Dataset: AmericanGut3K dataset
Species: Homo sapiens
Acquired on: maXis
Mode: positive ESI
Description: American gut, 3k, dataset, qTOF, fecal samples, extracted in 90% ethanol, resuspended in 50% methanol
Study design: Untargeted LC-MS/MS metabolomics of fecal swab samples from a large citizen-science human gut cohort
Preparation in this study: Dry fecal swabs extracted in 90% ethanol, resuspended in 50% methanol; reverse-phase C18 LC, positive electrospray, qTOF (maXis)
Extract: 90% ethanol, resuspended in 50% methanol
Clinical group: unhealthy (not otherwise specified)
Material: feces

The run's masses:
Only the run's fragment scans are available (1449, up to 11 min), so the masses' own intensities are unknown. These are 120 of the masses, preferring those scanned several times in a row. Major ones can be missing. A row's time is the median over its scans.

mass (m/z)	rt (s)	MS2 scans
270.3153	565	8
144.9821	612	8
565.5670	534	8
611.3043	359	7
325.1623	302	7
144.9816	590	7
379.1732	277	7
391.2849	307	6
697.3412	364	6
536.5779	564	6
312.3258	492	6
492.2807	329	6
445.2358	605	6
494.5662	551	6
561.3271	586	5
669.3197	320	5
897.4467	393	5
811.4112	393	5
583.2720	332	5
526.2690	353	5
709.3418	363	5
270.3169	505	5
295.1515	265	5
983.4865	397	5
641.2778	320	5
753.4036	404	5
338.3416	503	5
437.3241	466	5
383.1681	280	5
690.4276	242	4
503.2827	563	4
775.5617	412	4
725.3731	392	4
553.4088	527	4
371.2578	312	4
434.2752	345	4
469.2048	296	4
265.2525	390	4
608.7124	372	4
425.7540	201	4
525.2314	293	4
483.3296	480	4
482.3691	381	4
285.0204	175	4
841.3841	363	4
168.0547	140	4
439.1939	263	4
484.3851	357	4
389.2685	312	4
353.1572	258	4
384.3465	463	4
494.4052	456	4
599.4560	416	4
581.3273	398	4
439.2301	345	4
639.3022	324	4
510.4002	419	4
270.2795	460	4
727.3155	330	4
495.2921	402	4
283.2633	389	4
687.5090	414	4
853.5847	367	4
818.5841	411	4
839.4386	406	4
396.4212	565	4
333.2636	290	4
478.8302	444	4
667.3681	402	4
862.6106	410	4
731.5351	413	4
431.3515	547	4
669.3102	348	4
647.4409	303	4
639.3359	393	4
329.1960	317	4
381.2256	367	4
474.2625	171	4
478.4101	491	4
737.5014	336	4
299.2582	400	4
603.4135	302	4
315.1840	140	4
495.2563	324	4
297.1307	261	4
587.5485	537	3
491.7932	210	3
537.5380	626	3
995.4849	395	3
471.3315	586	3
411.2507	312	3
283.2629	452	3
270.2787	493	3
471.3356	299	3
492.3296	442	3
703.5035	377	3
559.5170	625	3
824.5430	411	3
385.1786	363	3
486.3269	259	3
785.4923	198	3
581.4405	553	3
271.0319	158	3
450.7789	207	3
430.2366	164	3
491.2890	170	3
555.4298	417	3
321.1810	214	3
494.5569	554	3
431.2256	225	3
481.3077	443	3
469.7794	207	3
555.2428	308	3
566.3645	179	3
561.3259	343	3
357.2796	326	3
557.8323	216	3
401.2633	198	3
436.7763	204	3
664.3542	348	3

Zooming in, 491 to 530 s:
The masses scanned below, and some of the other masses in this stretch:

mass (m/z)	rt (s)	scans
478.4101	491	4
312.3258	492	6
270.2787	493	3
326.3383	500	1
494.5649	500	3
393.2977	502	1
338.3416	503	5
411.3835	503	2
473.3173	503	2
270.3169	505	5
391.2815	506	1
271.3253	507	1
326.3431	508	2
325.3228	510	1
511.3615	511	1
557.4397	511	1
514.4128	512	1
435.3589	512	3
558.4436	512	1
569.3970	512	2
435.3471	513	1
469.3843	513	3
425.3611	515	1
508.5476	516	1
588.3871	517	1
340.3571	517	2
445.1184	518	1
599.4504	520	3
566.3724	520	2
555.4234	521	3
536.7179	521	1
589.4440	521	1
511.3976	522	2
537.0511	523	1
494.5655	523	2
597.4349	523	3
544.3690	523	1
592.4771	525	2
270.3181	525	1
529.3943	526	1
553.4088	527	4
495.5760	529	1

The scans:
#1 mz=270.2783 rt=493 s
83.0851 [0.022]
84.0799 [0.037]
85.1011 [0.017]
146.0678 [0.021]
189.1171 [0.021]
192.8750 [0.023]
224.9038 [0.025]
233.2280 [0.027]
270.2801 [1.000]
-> Ion formula probably C17H36NO+.

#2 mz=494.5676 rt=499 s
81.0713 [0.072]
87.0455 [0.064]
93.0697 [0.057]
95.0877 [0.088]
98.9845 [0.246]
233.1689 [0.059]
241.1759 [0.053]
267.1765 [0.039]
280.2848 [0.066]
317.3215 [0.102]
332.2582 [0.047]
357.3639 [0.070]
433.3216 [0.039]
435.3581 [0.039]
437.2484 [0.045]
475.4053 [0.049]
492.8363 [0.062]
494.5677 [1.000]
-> Ion formula probably C34H72N+. This scan alone may not settle the call.

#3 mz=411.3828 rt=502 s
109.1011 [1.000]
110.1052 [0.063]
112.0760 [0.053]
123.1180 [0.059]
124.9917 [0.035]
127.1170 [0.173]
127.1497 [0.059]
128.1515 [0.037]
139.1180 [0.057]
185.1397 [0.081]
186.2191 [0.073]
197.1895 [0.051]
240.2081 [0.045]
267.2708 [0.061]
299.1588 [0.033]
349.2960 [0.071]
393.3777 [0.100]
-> Ion formula probably C26H51O3+. Confidence 0.87.
Peak formulas, by exact mass:
  197.1895 C13H25O+
  109.1011 C8H13+
Structure candidates for C26H50O3 [M+H]+, most likely first:
  4-(oxolan-2-yl)butan-2-yl octadecanoate, CCCCCCCCCCCCCCCCCC(=O)OC(C)CCC1CCCO1 14%
  none of these 86%

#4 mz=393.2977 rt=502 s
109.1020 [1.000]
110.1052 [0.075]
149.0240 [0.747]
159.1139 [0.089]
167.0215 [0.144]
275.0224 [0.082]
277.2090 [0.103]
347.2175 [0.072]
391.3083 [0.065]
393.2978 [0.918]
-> Ion formula probably C24H41O4+. This scan alone may not settle the call.

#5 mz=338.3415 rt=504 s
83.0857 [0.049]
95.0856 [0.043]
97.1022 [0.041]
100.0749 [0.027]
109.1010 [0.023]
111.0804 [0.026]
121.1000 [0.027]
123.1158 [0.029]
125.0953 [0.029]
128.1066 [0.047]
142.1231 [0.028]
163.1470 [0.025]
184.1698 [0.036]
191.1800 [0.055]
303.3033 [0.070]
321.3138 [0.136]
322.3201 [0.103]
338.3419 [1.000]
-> A weak lead: FA 22:1 amide, C22H43NO, [M+H]+. Confidence 0.59.
Peak formulas, by exact mass:
  338.3419 C22H44NO+ precursor
  321.3138 C22H41O+ loss of NH3
  303.3033 C22H39+ loss of H2O + NH3
  184.1698 C11H22NO+
  163.1470 C12H19+
  142.1231 C8H16NO+
  128.1066 C7H14NO+
  125.0953 C8H13O+
  123.1158 C9H15+
  121.1000 C9H13+
  111.0804 C7H11O+
  109.1010 C8H13+
  100.0749 C5H10NO+
  95.0856 C7H11+
  83.0857 C6H11+

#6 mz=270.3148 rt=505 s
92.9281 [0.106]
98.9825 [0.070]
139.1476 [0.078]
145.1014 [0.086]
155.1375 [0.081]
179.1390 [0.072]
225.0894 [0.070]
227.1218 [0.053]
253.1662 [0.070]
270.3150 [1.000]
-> Ion formula probably C18H40N+.

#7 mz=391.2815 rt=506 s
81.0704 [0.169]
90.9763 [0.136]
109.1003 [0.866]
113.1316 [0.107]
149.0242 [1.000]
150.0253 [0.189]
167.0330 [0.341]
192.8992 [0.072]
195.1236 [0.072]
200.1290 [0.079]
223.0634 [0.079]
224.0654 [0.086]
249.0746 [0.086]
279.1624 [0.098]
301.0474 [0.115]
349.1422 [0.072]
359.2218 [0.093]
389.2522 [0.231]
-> Ion formula probably C22H40NaO4+.

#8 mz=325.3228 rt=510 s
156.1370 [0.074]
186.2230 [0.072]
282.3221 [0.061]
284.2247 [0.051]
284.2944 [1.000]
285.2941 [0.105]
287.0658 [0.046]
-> Ion formula probably C20H41N2O+. Confidence 0.86.
Peak formulas, by exact mass:
  284.2944 C18H38NO+ loss of C2H3N
  156.1370 C9H18NO+

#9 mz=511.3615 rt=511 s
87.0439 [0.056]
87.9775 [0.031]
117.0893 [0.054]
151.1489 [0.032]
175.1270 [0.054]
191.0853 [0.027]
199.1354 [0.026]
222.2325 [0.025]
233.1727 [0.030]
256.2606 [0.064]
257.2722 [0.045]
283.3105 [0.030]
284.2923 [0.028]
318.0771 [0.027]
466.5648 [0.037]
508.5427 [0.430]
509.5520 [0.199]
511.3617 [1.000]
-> Ion formula probably C27H52NaO7+. Another ion of the same compound would help confirm this.

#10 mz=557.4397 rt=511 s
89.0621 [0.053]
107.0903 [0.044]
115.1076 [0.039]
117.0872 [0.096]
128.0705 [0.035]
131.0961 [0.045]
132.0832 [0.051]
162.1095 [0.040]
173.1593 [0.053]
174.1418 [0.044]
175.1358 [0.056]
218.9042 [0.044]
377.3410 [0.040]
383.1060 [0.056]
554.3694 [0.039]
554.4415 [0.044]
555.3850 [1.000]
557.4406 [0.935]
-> Ion formula probably C30H62NaO7+. Another ion of the same compound would help confirm this.

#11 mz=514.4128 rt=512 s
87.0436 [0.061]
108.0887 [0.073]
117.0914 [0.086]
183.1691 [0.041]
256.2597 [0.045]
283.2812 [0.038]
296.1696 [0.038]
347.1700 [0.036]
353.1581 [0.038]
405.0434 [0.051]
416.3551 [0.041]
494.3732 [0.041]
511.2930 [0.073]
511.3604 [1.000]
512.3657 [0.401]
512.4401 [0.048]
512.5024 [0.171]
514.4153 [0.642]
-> Fragments with one fitting formula: 117.0914 C6H13O2+, 87.0436 C4H7O2+.

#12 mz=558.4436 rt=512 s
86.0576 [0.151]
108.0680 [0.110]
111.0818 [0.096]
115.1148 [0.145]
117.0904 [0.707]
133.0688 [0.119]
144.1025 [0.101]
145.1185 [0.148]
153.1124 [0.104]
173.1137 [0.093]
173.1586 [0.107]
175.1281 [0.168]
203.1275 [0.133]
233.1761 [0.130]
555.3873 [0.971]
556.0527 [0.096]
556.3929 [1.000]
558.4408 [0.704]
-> Fragments with one fitting formula: 153.1124 C7H13N4+, 144.1025 C7H14NO2+.

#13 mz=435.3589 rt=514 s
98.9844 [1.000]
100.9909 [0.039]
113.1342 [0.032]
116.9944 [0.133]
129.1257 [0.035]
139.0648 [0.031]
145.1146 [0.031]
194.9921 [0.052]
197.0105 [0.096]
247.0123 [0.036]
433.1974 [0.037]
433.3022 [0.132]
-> [M+H]+ of C24H51O4P; a weak lead is Tris(2-ethylhexyl)phosphate, CCCCC(CC)COP(=O)(OCC(CC)CCCC)OCC(CC)CCCC or something close to it. This scan alone may not settle the call. Confidence 0.51.
Peak formulas, by exact mass:
  98.9844 H4O4P+
Structure candidates for C24H51O4P [M+H]+, most likely first:
  Tris(2-ethylhexyl)phosphate, CCCCC(CC)COP(=O)(OCC(CC)CCCC)OCC(CC)CCCC 27%
  trioctyl phosphate, CCCCCCCCOP(=O)(OCCCCCCCC)OCCCCCCCC 4%
  didodecyl hydrogen phosphate, CCCCCCCCCCCCOP(=O)(O)OCCCCCCCCCCCC 3%
  none of these 66%

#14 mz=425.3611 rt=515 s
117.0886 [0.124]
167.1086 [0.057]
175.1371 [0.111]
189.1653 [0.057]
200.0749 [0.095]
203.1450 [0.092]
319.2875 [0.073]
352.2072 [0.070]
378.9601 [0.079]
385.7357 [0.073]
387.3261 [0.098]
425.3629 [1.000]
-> Ion formula probably C26H49O4+. This scan alone may not settle the call.

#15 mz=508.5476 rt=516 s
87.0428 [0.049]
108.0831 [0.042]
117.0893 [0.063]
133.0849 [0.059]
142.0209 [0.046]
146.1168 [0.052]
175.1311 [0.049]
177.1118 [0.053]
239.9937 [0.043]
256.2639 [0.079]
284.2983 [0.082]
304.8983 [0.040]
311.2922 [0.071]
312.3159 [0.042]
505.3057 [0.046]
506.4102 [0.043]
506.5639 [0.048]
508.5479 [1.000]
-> Ion formula probably C34H70NO+. This scan alone may not settle the call.

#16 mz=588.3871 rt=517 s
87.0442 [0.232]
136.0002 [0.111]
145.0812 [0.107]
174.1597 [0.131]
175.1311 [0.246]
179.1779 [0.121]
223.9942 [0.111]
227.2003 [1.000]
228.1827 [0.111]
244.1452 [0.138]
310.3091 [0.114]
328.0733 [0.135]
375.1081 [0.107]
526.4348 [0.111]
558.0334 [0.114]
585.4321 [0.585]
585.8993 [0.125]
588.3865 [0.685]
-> Fragments with one fitting formula: 174.1597 C8H20N3O+, 87.0442 C4H7O2+.

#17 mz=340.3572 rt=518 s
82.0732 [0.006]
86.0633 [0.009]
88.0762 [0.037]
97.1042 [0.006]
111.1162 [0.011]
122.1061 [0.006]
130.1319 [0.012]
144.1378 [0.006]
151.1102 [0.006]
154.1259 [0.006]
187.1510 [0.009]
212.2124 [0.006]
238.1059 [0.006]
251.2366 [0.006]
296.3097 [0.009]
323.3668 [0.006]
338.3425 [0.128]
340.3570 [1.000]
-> Ion formula probably C22H46NO+.

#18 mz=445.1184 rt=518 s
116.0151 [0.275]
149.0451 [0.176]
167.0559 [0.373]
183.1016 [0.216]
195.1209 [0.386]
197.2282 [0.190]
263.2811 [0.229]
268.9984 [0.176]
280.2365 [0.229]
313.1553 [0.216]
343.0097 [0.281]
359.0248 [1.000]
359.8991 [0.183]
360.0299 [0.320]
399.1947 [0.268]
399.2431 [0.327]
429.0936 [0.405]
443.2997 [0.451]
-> Ion formula probably C20H26KN2O5S+. This scan alone may not settle the call.

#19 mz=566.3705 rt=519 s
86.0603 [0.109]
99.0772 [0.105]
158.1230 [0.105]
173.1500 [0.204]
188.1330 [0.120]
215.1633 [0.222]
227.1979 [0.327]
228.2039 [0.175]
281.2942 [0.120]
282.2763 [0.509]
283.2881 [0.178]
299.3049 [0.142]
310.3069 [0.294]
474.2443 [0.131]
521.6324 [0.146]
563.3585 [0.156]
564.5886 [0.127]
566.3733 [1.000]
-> Fragments with one fitting formula: 86.0603 C4H8NO+.

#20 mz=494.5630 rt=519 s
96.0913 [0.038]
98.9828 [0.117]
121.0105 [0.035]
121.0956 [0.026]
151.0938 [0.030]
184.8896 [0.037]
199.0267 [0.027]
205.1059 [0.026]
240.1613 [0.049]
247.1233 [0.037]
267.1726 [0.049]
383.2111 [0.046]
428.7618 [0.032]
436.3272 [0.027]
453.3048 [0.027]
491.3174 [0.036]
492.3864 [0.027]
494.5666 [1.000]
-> Ion formula probably C34H72N+. This scan alone may not settle the call.

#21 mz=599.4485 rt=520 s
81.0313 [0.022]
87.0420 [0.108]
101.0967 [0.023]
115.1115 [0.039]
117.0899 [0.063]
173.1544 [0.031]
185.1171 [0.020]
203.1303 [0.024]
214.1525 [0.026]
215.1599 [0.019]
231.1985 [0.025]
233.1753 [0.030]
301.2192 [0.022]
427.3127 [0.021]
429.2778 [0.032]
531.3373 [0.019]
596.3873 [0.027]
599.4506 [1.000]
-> Ion formula probably C34H63O8+. This scan alone may not settle the call.

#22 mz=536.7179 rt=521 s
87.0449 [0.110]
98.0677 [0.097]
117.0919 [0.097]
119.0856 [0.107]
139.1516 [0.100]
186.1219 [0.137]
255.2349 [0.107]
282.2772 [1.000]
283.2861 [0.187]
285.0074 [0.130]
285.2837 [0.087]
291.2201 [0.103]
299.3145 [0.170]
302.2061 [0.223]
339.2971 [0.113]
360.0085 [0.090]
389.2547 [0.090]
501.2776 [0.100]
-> Fragments with one fitting formula: 119.0856 C9H11+, 87.0449 C4H7O2+.

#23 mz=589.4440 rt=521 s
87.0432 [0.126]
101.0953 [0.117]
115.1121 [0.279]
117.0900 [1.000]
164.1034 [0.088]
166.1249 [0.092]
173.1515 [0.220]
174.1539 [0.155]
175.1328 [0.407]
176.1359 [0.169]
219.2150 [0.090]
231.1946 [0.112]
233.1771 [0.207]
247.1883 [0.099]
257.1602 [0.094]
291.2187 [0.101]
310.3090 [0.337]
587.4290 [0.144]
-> Ion formula probably C36H61O6+. This scan alone may not settle the call. Confidence 0.75.
Peak formulas, by exact mass:
  247.1883 C13H27O4+
  231.1946 C13H27O3+
  175.1328 C9H19O3+
  117.0900 C6H13O2+
  115.1121 C7H15O+
  101.0953 C6H13O+
  87.0432 C4H7O2+

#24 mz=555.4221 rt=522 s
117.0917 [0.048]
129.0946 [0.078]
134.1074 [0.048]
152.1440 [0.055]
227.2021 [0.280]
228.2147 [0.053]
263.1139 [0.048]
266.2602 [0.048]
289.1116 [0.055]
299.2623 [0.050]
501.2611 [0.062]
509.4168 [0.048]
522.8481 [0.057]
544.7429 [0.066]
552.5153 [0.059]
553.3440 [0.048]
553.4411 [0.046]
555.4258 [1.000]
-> The ion is C30H60NaO7+. This scan alone may not settle the call.

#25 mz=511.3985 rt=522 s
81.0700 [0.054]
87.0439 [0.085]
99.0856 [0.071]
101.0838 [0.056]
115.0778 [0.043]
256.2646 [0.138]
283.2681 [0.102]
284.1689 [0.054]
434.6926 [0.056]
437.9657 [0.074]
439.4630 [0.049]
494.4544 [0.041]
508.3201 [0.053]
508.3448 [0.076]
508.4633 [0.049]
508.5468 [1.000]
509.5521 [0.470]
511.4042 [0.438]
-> Ion formula probably C28H56NaO6+. This scan alone may not settle the call. Much of the strong signal is not assigned to this ion.

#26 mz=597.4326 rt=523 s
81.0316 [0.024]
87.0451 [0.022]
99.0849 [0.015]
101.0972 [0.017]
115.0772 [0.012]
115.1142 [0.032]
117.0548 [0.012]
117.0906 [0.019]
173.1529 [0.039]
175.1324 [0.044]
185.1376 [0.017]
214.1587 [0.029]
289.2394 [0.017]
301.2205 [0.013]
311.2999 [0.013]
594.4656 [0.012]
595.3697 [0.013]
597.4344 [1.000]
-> Ion formula probably C32H62NaO8+. Another ion of the same compound would help confirm this.

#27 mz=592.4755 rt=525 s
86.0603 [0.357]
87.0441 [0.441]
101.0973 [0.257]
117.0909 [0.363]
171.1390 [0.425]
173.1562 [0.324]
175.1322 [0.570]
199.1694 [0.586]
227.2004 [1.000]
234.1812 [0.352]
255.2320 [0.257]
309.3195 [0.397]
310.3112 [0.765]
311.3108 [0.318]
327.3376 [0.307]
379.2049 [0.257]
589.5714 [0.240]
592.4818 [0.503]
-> Fragments with one fitting formula: 87.0441 C4H7O2+, 86.0603 C4H8NO+.

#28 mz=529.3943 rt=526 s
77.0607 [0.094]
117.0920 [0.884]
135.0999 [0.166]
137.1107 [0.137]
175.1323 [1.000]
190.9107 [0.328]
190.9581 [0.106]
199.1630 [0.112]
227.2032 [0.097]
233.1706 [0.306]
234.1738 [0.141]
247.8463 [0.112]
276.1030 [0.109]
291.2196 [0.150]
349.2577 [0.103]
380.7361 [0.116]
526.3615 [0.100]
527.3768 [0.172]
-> Unknown.

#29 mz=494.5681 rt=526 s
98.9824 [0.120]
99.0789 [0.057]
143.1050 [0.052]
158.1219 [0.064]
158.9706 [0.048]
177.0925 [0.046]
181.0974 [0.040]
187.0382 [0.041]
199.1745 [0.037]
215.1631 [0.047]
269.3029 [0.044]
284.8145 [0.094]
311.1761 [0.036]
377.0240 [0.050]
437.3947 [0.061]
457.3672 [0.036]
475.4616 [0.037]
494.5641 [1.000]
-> Ion formula probably C34H72N+. This scan alone may not settle the call.

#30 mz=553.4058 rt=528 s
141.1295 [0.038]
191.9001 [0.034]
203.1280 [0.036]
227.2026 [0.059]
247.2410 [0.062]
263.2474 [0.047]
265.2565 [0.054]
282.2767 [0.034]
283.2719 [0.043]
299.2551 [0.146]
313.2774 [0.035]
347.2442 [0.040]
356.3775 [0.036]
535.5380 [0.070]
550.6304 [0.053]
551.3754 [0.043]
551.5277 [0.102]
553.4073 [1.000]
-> Ion formula probably C30H58NaO7+. Another ion of the same compound would help confirm this.

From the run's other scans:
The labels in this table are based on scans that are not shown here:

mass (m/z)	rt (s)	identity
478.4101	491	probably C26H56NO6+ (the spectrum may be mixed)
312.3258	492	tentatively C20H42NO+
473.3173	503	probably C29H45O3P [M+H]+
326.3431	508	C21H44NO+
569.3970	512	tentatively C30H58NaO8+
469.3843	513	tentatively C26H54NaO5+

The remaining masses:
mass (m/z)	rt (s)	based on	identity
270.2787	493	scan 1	tentatively C17H36NO+
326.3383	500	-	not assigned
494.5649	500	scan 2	tentatively C34H72N+
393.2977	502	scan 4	tentatively C24H41O4+
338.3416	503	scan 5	tentatively FA 22:1 amide, C22H43NO [M+H]+, usually a lab contaminant
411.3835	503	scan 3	tentatively C26H51O3+
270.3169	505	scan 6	tentatively C18H40N+
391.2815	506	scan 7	tentatively C22H40NaO4+
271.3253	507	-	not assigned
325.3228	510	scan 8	tentatively C20H41N2O+
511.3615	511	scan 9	tentatively C27H52NaO7+
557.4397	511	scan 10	tentatively C30H62NaO7+
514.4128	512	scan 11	not assigned
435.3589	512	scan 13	tentatively Tris(2-ethylhexyl)phosphate or an isomer, C24H51O4P [M+H]+, usually a lab contaminant
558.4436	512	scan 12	not assigned
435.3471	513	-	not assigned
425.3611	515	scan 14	tentatively C26H49O4+
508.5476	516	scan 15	tentatively C34H70NO+
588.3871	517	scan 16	not assigned
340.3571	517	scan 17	tentatively C22H46NO+
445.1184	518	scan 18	tentatively C20H26KN2O5S+
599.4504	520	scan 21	tentatively C34H63O8+
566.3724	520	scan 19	not assigned
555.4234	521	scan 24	probably C30H60NaO7+
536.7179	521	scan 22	not assigned
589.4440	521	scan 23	tentatively C36H61O6+
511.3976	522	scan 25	tentatively C28H56NaO6+ (the spectrum may be mixed)
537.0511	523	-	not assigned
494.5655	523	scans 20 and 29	tentatively C34H72N+
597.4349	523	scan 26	tentatively C32H62NaO8+
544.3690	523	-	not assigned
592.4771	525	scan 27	not assigned
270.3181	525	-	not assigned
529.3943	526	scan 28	not assigned
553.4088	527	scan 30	tentatively C30H58NaO7+
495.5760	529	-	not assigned